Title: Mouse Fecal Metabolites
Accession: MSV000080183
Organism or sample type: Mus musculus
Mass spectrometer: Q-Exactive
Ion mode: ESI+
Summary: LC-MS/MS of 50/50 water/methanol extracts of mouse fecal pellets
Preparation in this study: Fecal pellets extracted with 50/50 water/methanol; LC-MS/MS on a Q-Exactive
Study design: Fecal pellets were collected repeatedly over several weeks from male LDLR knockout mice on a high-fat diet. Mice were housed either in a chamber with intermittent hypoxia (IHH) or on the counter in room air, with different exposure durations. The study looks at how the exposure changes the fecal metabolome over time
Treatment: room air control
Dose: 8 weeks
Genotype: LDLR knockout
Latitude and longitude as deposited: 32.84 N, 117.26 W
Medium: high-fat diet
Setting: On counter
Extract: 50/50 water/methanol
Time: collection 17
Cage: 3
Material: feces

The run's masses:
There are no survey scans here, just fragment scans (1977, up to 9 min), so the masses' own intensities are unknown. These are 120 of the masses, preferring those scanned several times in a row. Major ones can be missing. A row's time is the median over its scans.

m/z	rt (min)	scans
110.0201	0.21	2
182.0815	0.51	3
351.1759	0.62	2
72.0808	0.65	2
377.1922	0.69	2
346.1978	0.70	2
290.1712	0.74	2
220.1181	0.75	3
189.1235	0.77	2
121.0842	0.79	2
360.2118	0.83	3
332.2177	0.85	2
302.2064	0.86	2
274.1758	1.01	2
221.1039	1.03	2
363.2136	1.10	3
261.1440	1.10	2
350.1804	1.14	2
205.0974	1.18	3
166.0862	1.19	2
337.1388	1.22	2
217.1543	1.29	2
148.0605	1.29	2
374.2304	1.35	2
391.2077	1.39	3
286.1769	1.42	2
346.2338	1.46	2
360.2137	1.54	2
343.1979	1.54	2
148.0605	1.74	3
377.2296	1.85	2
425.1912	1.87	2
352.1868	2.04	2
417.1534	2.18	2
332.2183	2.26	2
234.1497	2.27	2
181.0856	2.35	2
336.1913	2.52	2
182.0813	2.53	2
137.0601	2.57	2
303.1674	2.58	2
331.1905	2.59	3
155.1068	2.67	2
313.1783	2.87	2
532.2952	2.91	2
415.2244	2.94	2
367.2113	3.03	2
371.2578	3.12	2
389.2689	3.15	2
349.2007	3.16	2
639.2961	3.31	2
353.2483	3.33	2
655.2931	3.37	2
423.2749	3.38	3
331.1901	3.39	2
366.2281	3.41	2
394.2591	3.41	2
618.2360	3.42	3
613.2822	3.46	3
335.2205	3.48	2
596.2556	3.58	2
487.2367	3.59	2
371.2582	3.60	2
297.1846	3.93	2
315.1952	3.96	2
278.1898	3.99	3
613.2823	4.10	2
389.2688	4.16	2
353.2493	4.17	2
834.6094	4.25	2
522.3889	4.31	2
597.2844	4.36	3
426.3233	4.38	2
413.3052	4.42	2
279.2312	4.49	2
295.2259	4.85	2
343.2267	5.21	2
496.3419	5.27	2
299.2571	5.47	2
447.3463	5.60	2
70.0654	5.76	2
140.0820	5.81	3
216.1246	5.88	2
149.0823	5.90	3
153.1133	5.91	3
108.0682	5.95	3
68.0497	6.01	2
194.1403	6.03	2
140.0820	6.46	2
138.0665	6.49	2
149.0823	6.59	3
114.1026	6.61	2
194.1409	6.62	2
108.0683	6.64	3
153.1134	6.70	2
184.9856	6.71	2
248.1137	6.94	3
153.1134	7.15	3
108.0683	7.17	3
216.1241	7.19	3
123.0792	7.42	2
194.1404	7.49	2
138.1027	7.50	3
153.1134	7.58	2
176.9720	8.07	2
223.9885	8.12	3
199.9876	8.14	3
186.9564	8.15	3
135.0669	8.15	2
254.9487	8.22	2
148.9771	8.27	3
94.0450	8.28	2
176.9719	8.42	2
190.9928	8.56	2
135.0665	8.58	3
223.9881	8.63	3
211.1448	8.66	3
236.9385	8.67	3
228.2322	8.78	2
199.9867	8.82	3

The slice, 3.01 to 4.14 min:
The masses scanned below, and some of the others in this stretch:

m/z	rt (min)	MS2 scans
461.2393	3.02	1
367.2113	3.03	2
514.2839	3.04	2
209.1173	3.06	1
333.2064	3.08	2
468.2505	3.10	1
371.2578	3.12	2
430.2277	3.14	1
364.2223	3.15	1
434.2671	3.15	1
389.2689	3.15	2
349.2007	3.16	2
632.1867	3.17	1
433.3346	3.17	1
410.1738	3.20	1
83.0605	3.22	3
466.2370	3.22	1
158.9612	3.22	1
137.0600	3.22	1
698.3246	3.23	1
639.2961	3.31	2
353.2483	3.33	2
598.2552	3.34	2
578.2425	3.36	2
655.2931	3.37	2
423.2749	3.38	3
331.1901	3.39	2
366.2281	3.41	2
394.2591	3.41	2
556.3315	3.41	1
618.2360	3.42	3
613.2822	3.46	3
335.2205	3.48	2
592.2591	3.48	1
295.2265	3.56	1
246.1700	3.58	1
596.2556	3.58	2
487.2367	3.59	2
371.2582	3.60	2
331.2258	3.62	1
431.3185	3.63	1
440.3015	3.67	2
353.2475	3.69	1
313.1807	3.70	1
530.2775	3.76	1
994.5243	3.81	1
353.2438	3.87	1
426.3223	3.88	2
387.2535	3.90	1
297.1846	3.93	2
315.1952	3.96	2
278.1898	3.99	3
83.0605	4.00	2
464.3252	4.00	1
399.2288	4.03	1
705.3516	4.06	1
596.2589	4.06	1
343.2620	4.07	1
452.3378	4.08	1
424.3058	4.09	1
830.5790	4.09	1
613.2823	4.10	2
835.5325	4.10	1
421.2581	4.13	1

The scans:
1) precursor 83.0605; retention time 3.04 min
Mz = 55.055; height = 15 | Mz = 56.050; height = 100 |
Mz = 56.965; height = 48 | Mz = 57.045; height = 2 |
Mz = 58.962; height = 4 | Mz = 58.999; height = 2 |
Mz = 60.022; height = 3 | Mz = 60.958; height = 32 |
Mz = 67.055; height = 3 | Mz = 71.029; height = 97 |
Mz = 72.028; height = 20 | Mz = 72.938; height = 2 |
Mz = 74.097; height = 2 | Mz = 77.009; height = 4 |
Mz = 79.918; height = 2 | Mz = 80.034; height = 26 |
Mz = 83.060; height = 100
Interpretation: Composition C4H7N2+; not identified further. A better scan would help confirm this.

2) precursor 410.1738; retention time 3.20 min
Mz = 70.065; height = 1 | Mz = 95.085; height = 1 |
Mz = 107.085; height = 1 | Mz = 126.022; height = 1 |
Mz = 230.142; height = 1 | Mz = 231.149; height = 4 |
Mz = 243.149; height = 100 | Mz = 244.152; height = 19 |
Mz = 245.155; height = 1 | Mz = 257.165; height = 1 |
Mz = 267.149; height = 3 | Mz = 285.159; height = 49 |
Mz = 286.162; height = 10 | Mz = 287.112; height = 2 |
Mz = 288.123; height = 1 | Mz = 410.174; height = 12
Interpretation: Ion formula probably C19H28N3O5S+.
Peak assignments: 231.149 = C14H19N2O+; 243.149 = C15H19N2O+; 285.159 = C17H21N2O2+; 410.174 = C19H28N3O5S+ (precursor)

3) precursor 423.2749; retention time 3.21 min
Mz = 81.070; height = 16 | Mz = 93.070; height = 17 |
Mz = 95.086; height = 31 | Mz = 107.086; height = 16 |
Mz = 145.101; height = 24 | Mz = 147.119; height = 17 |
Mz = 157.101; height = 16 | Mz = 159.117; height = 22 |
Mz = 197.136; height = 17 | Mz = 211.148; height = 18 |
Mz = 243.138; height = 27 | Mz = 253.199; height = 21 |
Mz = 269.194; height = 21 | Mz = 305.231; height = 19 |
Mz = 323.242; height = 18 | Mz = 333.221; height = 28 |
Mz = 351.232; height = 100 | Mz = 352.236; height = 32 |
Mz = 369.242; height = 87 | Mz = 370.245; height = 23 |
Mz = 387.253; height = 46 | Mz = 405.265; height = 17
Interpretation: Losses from the precursor: H2O to 405.265, 2 H2O to 387.253, 3 H2O to 369.242. Low-mass fragments fit 159.117 C12H15+, 157.101 C12H13+, 145.101 C11H13+, 107.086 C8H11+, 95.086 C7H11+, 93.070 C7H9+, 81.070 C6H9+. No confident formula. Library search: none.

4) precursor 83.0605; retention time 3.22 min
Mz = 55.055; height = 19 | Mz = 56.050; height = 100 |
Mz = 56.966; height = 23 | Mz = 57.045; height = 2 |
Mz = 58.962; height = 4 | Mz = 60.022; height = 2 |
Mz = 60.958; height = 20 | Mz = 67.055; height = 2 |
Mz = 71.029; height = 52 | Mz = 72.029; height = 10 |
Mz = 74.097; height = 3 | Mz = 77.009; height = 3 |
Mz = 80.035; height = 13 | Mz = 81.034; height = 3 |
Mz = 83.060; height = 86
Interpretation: Composition C4H7N2+; not identified further. A better scan would help confirm this.

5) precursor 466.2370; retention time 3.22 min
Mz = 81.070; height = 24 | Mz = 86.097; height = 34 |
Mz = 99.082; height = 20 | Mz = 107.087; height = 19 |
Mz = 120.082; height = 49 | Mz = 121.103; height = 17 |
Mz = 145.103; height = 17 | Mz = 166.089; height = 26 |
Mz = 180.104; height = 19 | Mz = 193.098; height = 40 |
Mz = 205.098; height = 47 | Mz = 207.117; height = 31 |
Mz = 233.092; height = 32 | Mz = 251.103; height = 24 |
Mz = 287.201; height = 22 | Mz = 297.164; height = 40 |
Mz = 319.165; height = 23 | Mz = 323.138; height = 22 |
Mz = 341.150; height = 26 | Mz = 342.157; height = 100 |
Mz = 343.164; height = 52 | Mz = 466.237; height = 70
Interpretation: Low-mass fragments fit 107.087 C8H11+, 99.082 C6H11O+, 86.097 C5H12N+, 81.070 C6H9+. No confident formula. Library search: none.

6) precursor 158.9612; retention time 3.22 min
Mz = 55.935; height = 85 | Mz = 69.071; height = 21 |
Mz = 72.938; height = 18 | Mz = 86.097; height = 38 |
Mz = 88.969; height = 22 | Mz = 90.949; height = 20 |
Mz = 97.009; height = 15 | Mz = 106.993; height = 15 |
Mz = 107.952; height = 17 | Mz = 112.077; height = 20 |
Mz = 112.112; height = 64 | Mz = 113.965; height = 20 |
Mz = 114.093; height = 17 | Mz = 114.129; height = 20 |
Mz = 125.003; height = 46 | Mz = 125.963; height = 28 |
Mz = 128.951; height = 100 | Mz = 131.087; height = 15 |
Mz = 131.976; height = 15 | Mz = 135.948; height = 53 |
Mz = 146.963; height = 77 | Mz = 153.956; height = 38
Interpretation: Reads as iron adduct ion (FeC3H5NO3+).

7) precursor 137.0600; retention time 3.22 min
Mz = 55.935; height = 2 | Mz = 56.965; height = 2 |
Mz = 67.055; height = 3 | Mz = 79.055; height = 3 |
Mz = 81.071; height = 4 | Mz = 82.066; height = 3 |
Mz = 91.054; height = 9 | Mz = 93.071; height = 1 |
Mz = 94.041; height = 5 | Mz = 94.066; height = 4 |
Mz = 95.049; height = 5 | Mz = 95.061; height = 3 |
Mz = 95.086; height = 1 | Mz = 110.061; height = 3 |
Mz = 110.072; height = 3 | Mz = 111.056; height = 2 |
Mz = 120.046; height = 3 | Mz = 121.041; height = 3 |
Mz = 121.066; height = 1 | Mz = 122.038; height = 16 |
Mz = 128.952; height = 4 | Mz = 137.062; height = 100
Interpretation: Losses from the precursor: C2H2O to 95.049, CH2O2 to 91.054. Low-mass fragments fit 95.061 C5H7N2+, 93.071 C7H9+, 91.054 C7H7+, 81.071 C6H9+, 79.055 C6H7+, 67.055 C5H7+. No confident formula. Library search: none.

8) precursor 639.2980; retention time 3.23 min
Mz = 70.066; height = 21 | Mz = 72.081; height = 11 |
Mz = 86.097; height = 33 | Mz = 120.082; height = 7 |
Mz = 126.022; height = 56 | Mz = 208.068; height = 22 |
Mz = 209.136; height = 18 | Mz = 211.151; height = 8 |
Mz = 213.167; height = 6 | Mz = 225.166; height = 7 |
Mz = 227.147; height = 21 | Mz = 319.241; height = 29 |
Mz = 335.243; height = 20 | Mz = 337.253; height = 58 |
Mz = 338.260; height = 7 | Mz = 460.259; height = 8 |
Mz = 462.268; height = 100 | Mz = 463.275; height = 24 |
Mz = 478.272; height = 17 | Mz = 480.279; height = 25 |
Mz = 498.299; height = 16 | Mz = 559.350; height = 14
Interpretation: Ion formula probably C28H51N2O10S2+.
Chance of each structure for C28H50N2O10S2 [M+H]+: 10% CC(CCC(=O)NCCS(=O)(=O)O)C1CCC2C3C(O)CC4CC(OS(=O)(=O)OCCN)CCC4(C)C3CC(O)C12C (in silico); 90% something else
Peak assignments: 70.066 = C4H8N+; 72.081 = C4H10N+; 86.097 = C5H12N+; 126.022 = C2H8NO3S+; 208.068 = C10H12N2OS+•; 209.136 = C13H21S+; 211.151 = C13H23S+; 213.167 = C13H25S+; 225.166 = C17H21+; 227.147 = C13H23OS+; 460.259 = C19H42NO9S+; 463.275 = C23H43O7S+

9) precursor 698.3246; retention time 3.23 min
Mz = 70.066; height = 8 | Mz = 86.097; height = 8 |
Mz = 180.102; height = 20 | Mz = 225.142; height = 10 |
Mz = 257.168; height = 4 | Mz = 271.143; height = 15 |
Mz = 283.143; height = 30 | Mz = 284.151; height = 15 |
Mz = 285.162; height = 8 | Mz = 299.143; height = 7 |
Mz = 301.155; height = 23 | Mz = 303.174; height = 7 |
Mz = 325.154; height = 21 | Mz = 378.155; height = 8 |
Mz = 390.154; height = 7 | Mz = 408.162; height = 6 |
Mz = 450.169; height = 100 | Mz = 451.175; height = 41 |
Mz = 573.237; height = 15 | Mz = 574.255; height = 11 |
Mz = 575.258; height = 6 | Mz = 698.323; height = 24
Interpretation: Ion C35H48N5O8S+, likely [M+H]+ of C35H47N5O8S; structure open.
Peak assignments: 70.066 = C4H8N+; 86.097 = C5H12N+; 180.102 = C10H14NO2+; 225.142 = C12H21N2S+; 257.168 = C13H25N2OS+; 408.162 = C24H26NO3S+; 573.237 = C28H37N4O7S+; 575.258 = C33H39N2O5S+; 698.323 = C35H48N5O8S+ (precursor)

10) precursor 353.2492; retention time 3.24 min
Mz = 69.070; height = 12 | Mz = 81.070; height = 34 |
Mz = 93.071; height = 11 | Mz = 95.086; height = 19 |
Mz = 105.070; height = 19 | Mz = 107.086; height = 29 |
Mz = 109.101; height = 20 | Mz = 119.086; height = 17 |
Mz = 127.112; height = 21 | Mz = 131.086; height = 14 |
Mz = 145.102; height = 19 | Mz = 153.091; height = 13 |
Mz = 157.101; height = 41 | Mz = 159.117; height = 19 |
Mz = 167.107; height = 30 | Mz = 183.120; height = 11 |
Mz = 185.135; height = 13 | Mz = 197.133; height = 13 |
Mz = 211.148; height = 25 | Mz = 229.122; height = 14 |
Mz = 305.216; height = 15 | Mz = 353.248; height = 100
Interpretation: Low-mass fragments fit 159.117 C12H15+, 157.101 C12H13+, 145.102 C11H13+, 131.086 C10H11+, 119.086 C9H11+, 109.101 C8H13+, 107.086 C8H11+, 105.070 C8H9+, 95.086 C7H11+, 93.071 C7H9+, 81.070 C6H9+, 69.070 C5H9+. No confident formula. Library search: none.

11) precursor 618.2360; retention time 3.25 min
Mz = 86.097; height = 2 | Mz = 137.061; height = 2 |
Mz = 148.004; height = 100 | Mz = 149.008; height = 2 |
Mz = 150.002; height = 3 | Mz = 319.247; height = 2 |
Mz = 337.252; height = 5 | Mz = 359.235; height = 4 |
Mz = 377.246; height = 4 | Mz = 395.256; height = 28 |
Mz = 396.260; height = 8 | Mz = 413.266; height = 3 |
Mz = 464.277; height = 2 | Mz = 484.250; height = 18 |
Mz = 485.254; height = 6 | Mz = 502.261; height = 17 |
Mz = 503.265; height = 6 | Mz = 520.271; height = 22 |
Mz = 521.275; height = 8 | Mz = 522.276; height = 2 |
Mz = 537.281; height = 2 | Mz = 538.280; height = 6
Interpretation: [M+Na]+ of C26H45NO10S2; a weak lead is 3-Sulfocholyltaurine, CC(CCC(=O)NCCS(=O)(=O)O)C1CCC2C3C(O)CC4CC(OS(=O)(=O)O)CCC4(C)C3CC(O)C12C or something close to it. Class: Steroids and steroid derivatives.
Chance of each structure for C26H45NO10S2 [M+Na]+: 14% 3-Sulfocholyltaurine, CC(CCC(=O)NCCS(=O)(=O)O)C1CCC2C3C(O)CC4CC(OS(=O)(=O)O)CCC4(C)C3CC(O)C12C; 9% CC(CCC(=O)NCCS(=O)(=O)O)C1CCC2C3C(OS(=O)(=O)O)CC4CC(O)CCC4(C)C3CC(O)C12C; 7% CC(CCC(=O)NCCS(=O)(=O)O)C1CCC2C3C(OS(=O)(=O)O)C(O)C4CC(O)CCC4(C)C3CCC12C; 70% something else
Peak assignments: 520.271 = C26H43NNaO6S+ loss of H2O4S; 538.280 = C26H45NNaO7S+ loss of SO3

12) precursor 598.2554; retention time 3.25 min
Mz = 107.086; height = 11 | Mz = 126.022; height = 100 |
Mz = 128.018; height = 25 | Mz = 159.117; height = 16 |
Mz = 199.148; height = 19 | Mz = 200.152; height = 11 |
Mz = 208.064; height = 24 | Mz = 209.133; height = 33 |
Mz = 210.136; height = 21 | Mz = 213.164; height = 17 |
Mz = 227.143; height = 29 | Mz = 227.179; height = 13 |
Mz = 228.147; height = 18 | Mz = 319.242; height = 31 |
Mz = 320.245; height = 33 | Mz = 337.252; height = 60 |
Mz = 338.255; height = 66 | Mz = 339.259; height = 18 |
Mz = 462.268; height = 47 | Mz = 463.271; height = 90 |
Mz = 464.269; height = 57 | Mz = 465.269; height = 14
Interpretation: Low-mass fragments fit 159.117 C12H15+, 107.086 C8H11+. No confident formula. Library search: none.

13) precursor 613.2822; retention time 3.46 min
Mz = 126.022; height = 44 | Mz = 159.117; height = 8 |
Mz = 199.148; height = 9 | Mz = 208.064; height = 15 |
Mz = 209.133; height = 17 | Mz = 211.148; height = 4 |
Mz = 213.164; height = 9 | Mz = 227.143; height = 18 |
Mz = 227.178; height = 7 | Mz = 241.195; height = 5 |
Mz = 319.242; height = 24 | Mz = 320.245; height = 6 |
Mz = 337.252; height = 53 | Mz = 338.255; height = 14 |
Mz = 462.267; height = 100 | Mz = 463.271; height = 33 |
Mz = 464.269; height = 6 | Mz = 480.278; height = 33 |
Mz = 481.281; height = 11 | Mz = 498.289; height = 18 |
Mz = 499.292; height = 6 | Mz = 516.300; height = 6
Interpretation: This mass peaks at the same time as that of scan 11, and together they fit one molecule, C26H45NO10S2, as [M+Na]+ there and [M+NH4]+ here. [M+NH4]+ of C26H45NO10S2; a weak lead is 3-Sulfocholyltaurine, CC(CCC(=O)NCCS(=O)(=O)O)C1CCC2C3C(O)CC4CC(OS(=O)(=O)O)CCC4(C)C3CC(O)C12C or something close to it.
Chance of each structure for C26H45NO10S2 [M+NH4]+: 28% 3-Sulfocholyltaurine, CC(CCC(=O)NCCS(=O)(=O)O)C1CCC2C3C(O)CC4CC(OS(=O)(=O)O)CCC4(C)C3CC(O)C12C; 14% CC(CCC(=O)NCCS(=O)(=O)O)C1CCC2C3C(OS(=O)(=O)O)CC4CC(O)CCC4(C)C3CC(O)C12C; 3% CC(CCC(=O)NCCS(=O)(=O)O)C1CCC2C3C(O)CC4CC(O)CCC4(C)C3CC(OS(=O)(=O)O)C12C (in silico); 55% something else
Peak assignments: 126.022 = C2H8NO3S+; 159.117 = C12H15+; 199.148 = C15H19+; 208.064 = C7H14NO4S+; 211.148 = C16H19+; 213.164 = C16H21+; 227.143 = C16H19O+; 227.178 = C17H23+; 241.195 = C18H25+; 462.267 = C22H40NO9+; 498.289 = C23H48NO6S2+; 516.300 = C26H46NO7S+ loss of H3NO3S

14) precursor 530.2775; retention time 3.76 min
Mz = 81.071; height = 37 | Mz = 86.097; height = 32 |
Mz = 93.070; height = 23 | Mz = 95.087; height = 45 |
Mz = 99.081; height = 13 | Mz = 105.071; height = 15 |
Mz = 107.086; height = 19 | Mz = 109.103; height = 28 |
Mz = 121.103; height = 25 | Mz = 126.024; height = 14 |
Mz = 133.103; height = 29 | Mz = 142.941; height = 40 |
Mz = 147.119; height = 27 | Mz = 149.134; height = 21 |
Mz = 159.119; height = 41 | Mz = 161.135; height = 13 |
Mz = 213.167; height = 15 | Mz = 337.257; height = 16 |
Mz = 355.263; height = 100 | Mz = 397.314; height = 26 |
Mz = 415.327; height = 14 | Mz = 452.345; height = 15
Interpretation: Ion formula probably C22H44NO13+. This spectrum alone may not be enough to confirm it.

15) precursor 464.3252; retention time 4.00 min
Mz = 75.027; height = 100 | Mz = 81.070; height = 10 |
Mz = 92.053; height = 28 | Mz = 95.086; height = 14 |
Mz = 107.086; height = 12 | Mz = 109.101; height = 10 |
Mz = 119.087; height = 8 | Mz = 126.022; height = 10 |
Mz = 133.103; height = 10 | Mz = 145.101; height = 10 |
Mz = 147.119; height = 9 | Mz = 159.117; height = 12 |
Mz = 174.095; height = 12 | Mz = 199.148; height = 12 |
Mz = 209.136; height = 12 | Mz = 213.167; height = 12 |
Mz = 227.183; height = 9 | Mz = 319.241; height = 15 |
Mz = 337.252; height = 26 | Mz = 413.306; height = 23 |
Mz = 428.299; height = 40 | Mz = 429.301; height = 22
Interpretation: Low-mass fragments fit 159.117 C12H15+, 145.101 C11H13+, 109.101 C8H13+, 107.086 C8H11+, 95.086 C7H11+, 81.070 C6H9+. No confident formula. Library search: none.

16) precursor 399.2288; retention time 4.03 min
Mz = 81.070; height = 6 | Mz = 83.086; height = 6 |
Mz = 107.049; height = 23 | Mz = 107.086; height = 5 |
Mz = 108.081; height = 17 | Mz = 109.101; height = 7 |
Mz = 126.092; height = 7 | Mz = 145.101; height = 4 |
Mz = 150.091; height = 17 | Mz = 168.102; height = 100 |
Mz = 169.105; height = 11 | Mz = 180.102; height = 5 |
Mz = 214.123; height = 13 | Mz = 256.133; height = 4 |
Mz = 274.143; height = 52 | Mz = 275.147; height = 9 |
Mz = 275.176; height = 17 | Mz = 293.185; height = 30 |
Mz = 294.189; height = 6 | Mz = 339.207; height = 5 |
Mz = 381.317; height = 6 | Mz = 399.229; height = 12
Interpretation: Ion C23H31N2O4+, likely [M+H]+ of C23H30N2O4; structure open.
Peak assignments: 81.070 = C6H9+; 83.086 = C6H11+; 107.049 = C7H7O+; 107.086 = C8H11+; 108.081 = C7H10N+; 109.101 = C8H13+; 126.092 = C7H12NO+; 145.101 = C11H13+; 150.091 = C9H12NO+; 168.102 = C9H14NO2+; 180.102 = C10H14NO2+; 214.123 = C14H16NO+; 256.133 = C16H18NO2+; 274.143 = C16H20NO3+; 275.176 = C16H23N2O2+; 293.185 = C16H25N2O3+; 339.207 = C21H27N2O2+ loss of C2H4O2; 399.229 = C23H31N2O4+ (precursor)

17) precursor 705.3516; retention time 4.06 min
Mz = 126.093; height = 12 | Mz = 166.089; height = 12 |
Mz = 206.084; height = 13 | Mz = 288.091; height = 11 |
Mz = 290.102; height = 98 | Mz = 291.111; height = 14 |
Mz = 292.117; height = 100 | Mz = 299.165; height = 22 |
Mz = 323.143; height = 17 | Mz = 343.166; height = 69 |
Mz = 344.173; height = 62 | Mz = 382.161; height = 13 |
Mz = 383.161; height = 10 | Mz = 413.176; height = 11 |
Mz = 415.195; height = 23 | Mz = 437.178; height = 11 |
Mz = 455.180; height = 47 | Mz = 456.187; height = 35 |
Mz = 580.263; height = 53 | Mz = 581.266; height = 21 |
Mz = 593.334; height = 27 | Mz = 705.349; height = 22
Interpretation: No confident formula. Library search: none.

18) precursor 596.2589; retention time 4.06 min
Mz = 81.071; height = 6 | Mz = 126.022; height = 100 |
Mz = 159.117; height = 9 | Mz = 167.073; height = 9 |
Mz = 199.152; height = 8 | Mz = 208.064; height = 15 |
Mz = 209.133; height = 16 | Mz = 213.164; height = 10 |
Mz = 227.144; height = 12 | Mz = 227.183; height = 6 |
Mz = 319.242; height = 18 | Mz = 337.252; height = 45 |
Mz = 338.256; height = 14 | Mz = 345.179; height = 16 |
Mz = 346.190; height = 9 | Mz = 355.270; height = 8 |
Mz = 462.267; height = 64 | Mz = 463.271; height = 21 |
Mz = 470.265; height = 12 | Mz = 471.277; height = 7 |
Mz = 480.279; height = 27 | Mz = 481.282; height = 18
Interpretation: [M+H]+ of C26H45NO10S2; a weak lead is 3-Sulfocholyltaurine, CC(CCC(=O)NCCS(=O)(=O)O)C1CCC2C3C(O)CC4CC(OS(=O)(=O)O)CCC4(C)C3CC(O)C12C or something close to it.
Chance of each structure for C26H45NO10S2 [M+H]+: 14% 3-Sulfocholyltaurine, CC(CCC(=O)NCCS(=O)(=O)O)C1CCC2C3C(O)CC4CC(OS(=O)(=O)O)CCC4(C)C3CC(O)C12C; 6% CC(CCC(=O)NCCS(=O)(=O)O)C1CCC2C3C(OS(=O)(=O)O)CC4CC(O)CCC4(C)C3CC(O)C12C; 3% CC(CCC(=O)NCCS(=O)(=O)O)C1CCC2C3C(OS(=O)(=O)O)C(O)C4CC(O)CCC4(C)C3CCC12C; 77% something else
Peak assignments: 81.071 = C6H9+; 126.022 = C2H8NO3S+; 159.117 = C12H15+; 199.152 = C12H23S+; 208.064 = C7H14NO4S+; 209.133 = C16H17+; 213.164 = C16H21+; 227.144 = C16H19O+; 227.183 = C14H27S+; 319.242 = C24H31+; 337.252 = C24H33O+; 462.267 = C22H40NO9+; 471.277 = C25H43O6S+

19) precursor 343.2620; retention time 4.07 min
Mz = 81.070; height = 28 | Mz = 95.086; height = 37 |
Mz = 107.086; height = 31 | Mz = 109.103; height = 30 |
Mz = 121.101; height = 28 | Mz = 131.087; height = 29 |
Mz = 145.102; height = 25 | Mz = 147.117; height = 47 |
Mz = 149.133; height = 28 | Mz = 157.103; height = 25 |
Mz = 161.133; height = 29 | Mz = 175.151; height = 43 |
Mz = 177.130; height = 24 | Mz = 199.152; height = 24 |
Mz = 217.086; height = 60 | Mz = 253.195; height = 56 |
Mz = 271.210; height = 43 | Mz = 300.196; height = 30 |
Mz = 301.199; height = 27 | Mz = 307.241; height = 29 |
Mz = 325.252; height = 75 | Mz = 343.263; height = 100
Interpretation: Composition C23H35O2+; not identified further.

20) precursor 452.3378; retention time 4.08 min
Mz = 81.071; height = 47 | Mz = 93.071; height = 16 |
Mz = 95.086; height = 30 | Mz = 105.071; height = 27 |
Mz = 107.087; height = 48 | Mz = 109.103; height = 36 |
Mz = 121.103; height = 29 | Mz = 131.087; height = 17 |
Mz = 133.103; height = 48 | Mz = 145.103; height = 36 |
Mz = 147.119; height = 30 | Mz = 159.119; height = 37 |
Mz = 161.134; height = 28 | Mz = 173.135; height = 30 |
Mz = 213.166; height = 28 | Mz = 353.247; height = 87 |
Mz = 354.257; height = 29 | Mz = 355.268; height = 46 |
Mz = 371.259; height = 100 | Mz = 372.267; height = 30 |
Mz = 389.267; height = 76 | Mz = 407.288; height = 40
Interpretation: Composition C26H46NO5+; not identified further.

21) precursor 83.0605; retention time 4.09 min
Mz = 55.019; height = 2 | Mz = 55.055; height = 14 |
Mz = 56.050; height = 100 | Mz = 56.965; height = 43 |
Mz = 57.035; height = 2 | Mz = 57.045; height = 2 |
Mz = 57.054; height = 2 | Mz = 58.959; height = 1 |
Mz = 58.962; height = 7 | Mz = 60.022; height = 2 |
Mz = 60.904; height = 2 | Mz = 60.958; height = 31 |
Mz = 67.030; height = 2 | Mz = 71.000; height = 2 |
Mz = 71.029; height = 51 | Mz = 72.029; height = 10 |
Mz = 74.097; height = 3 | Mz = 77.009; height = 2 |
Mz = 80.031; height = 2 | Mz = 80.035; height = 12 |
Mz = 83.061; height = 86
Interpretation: Composition C4H7N2+; not identified further. A better scan would help confirm this.

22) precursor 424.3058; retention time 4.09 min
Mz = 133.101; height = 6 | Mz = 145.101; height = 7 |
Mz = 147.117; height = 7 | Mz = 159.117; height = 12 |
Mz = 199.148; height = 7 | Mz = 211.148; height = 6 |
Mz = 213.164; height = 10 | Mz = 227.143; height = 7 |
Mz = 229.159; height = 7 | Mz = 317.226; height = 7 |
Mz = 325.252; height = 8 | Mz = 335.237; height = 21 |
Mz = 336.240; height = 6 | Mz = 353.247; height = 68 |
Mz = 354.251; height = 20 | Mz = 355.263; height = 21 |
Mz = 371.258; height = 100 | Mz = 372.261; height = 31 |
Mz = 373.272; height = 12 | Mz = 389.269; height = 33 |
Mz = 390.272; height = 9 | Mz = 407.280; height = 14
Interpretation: Likely 3-alpha-7-beta-12-keto, CC(CCC(=O)O)C1CCC2C3C(O)CC4CC(O)CCC4(C)C3CC(=O)C12C or a close isomer (C24H38O5, [M+NH4]+). Class: Steroids and steroid derivatives.
Chance of each structure for C24H38O5 [M+NH4]+: 46% 3-alpha-7-beta-12-keto, CC(CCC(=O)O)C1CCC2C3C(O)CC4CC(O)CCC4(C)C3CC(=O)C12C; 5% CC(CCC(=O)O)C1CCC2C3C(=O)C(O)C4CC(O)CCC4(C)C3CCC12C; 4% 3alpha,12beta-Dihydroxy-11-oxo-5beta-cholan-24-oic Acid, CC(CCC(=O)O)C1CCC2C3CCC4CC(O)CCC4(C)C3C(=O)C(O)C12C; 3% CC(CCC(=O)O)C1CCC2C3OC(=O)CC4CC(O)CCC4(C)C3CCC12C; 3% CC(CCC(=O)O)C1CC(=O)C2C3CCC4CC(O)CCC4(C)C3CC(O)C12C; 39% something else
Peak assignments: 133.101 = C10H13+; 145.101 = C11H13+; 147.117 = C11H15+; 159.117 = C12H15+; 199.148 = C15H19+; 211.148 = C16H19+; 213.164 = C16H21+; 227.143 = C16H19O+; 229.159 = C16H21O+; 325.252 = C23H33O+; 335.237 = C24H31O+; 353.247 = C24H33O2+; 371.258 = C24H35O3+ loss of 2 H2O + NH3; 389.269 = C24H37O4+ loss of H2O + NH3; 407.280 = C24H39O5+ loss of NH3

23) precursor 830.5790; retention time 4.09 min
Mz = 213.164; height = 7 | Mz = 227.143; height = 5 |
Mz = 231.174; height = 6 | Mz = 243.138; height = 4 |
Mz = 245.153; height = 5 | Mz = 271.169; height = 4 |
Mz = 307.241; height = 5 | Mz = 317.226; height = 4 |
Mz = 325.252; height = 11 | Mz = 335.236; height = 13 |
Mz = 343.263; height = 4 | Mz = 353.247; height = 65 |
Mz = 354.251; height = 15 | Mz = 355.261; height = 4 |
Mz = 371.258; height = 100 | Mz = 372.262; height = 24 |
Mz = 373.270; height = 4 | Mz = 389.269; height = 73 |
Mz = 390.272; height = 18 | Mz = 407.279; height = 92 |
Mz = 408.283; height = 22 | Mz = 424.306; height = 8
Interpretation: Comes out with scan 22, and together they fit one molecule, C24H38O5, as [M+NH4]+ there and [2M+NH4]+ here. Without that clue: Likely 3-Dehydrocholic acid, CC(CCC(=O)O)C1CCC2C3C(O)CC4CC(=O)CCC4(C)C3CC(O)C12C or a close isomer (C24H38O5, [2M+NH4]+). Another ion of the same compound would help confirm this.
Peak assignments: 213.164 = C16H21+; 227.143 = C16H19O+; 231.174 = C16H23O+; 243.138 = C16H19O2+; 245.153 = C16H21O2+; 307.241 = C23H31+; 325.252 = C23H33O+; 335.236 = C24H31O+; 353.247 = C24H33O2+; 371.258 = C24H35O3+; 389.269 = C24H37O4+; 407.279 = C24H39O5+; 424.306 = C24H42NO5+

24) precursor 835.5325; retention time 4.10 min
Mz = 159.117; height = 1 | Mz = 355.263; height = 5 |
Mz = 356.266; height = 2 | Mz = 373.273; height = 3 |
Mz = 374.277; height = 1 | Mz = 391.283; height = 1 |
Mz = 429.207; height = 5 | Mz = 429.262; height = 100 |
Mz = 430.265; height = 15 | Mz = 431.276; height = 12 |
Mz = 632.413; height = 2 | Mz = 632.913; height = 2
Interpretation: Elutes with scan 22, and together they fit one molecule, C24H38O5, as [M+NH4]+ there and [2M+Na]+ here. So this ion is probably C48H76NaO10+.

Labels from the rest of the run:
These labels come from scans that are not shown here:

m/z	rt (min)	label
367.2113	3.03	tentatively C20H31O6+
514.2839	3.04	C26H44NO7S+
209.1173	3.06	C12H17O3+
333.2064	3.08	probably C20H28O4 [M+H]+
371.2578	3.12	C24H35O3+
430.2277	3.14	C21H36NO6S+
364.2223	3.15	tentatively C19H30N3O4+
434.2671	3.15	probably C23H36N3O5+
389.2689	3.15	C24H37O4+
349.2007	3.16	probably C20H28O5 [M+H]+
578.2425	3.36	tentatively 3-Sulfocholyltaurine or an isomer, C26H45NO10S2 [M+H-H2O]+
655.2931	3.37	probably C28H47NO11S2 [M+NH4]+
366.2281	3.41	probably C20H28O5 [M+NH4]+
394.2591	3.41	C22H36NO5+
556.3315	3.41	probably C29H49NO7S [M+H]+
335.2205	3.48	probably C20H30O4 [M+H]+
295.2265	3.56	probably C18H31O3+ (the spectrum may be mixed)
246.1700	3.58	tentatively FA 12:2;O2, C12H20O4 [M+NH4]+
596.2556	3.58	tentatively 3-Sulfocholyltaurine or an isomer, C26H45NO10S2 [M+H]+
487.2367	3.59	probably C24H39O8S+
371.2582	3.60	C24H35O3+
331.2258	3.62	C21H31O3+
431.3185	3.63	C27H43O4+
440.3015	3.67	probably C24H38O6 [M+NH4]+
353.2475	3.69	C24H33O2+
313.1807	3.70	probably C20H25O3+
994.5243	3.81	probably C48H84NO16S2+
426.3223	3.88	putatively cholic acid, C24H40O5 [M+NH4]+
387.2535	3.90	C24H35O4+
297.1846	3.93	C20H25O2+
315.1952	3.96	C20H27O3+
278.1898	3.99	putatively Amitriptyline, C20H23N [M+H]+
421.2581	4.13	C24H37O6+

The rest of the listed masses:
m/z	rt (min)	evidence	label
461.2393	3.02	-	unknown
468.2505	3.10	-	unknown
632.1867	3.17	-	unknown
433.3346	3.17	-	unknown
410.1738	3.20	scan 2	tentatively C19H28N3O5S+
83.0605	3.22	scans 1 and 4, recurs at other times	probably C4H7N2+ (perhaps background, or a peak's tail)
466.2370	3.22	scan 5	unknown
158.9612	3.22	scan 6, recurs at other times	probably an iron adduct ion (perhaps background, or a peak's tail)
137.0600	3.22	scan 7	unknown
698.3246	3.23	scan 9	probably C35H47N5O8S [M+H]+
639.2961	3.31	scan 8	tentatively C28H51N2O10S2+
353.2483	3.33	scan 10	unknown
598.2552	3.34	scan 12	unknown
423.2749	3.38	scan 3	unknown
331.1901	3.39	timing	probably [M+H-H2O]+ of the molecule that gives 366.2281 (C20H28O5)
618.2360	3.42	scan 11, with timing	probably [M+Na]+ of the molecule that gives 613.2822 (tentatively 3-Sulfocholyltaurine or an isomer)
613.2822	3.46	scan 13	tentatively 3-Sulfocholyltaurine or an isomer, C26H45NO10S2 [M+NH4]+
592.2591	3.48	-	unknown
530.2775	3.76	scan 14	tentatively C22H44NO13+
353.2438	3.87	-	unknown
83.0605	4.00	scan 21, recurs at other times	probably C4H7N2+ (perhaps background, or a peak's tail)
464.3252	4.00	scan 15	unknown
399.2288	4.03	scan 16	probably C23H30N2O4 [M+H]+
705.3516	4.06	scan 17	unknown
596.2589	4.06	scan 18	tentatively 3-Sulfocholyltaurine or an isomer, C26H45NO10S2 [M+H]+
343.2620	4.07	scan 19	probably C23H35O2+
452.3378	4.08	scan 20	probably C26H46NO5+
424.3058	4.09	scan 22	likely 3-alpha-7-beta-12-keto or an isomer, C24H38O5 [M+NH4]+
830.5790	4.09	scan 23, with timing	likely 3-Dehydrocholic acid or an isomer, C24H38O5 [2M+NH4]+, though it may just be [2M+NH4]+ of the molecule that gives 424.3058 (likely 3-alpha-7-beta-12-keto or an isomer)
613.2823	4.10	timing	probably [M+NH4]+ of the molecule that gives 596.2589 (tentatively 3-Sulfocholyltaurine or an isomer)
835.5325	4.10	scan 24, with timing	probably [2M+Na]+ of the molecule that gives 424.3058 (likely 3-alpha-7-beta-12-keto or an isomer)

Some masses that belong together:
- At 3.41 min, 2 masses probably come from one molecule, C20H28O5: 366.2281 [M+NH4]+ and 331.1901 [M+H-H2O]+.
- At 3.46 min, 2 masses probably come from one molecule, tentatively 3-Sulfocholyltaurine or an isomer (C26H45NO10S2): 613.2822 [M+NH4]+ and 618.2360 [M+Na]+.
- At 4.06 min, 2 masses probably come from one molecule, tentatively 3-Sulfocholyltaurine or an isomer (C26H45NO10S2): 596.2589 [M+H]+ and 613.2823 [M+NH4]+.
- At 4.09 min, 2 masses probably come from one molecule, likely 3-alpha-7-beta-12-keto or an isomer (C24H38O5): 424.3058 [M+NH4]+ and 835.5325 [2M+Na]+.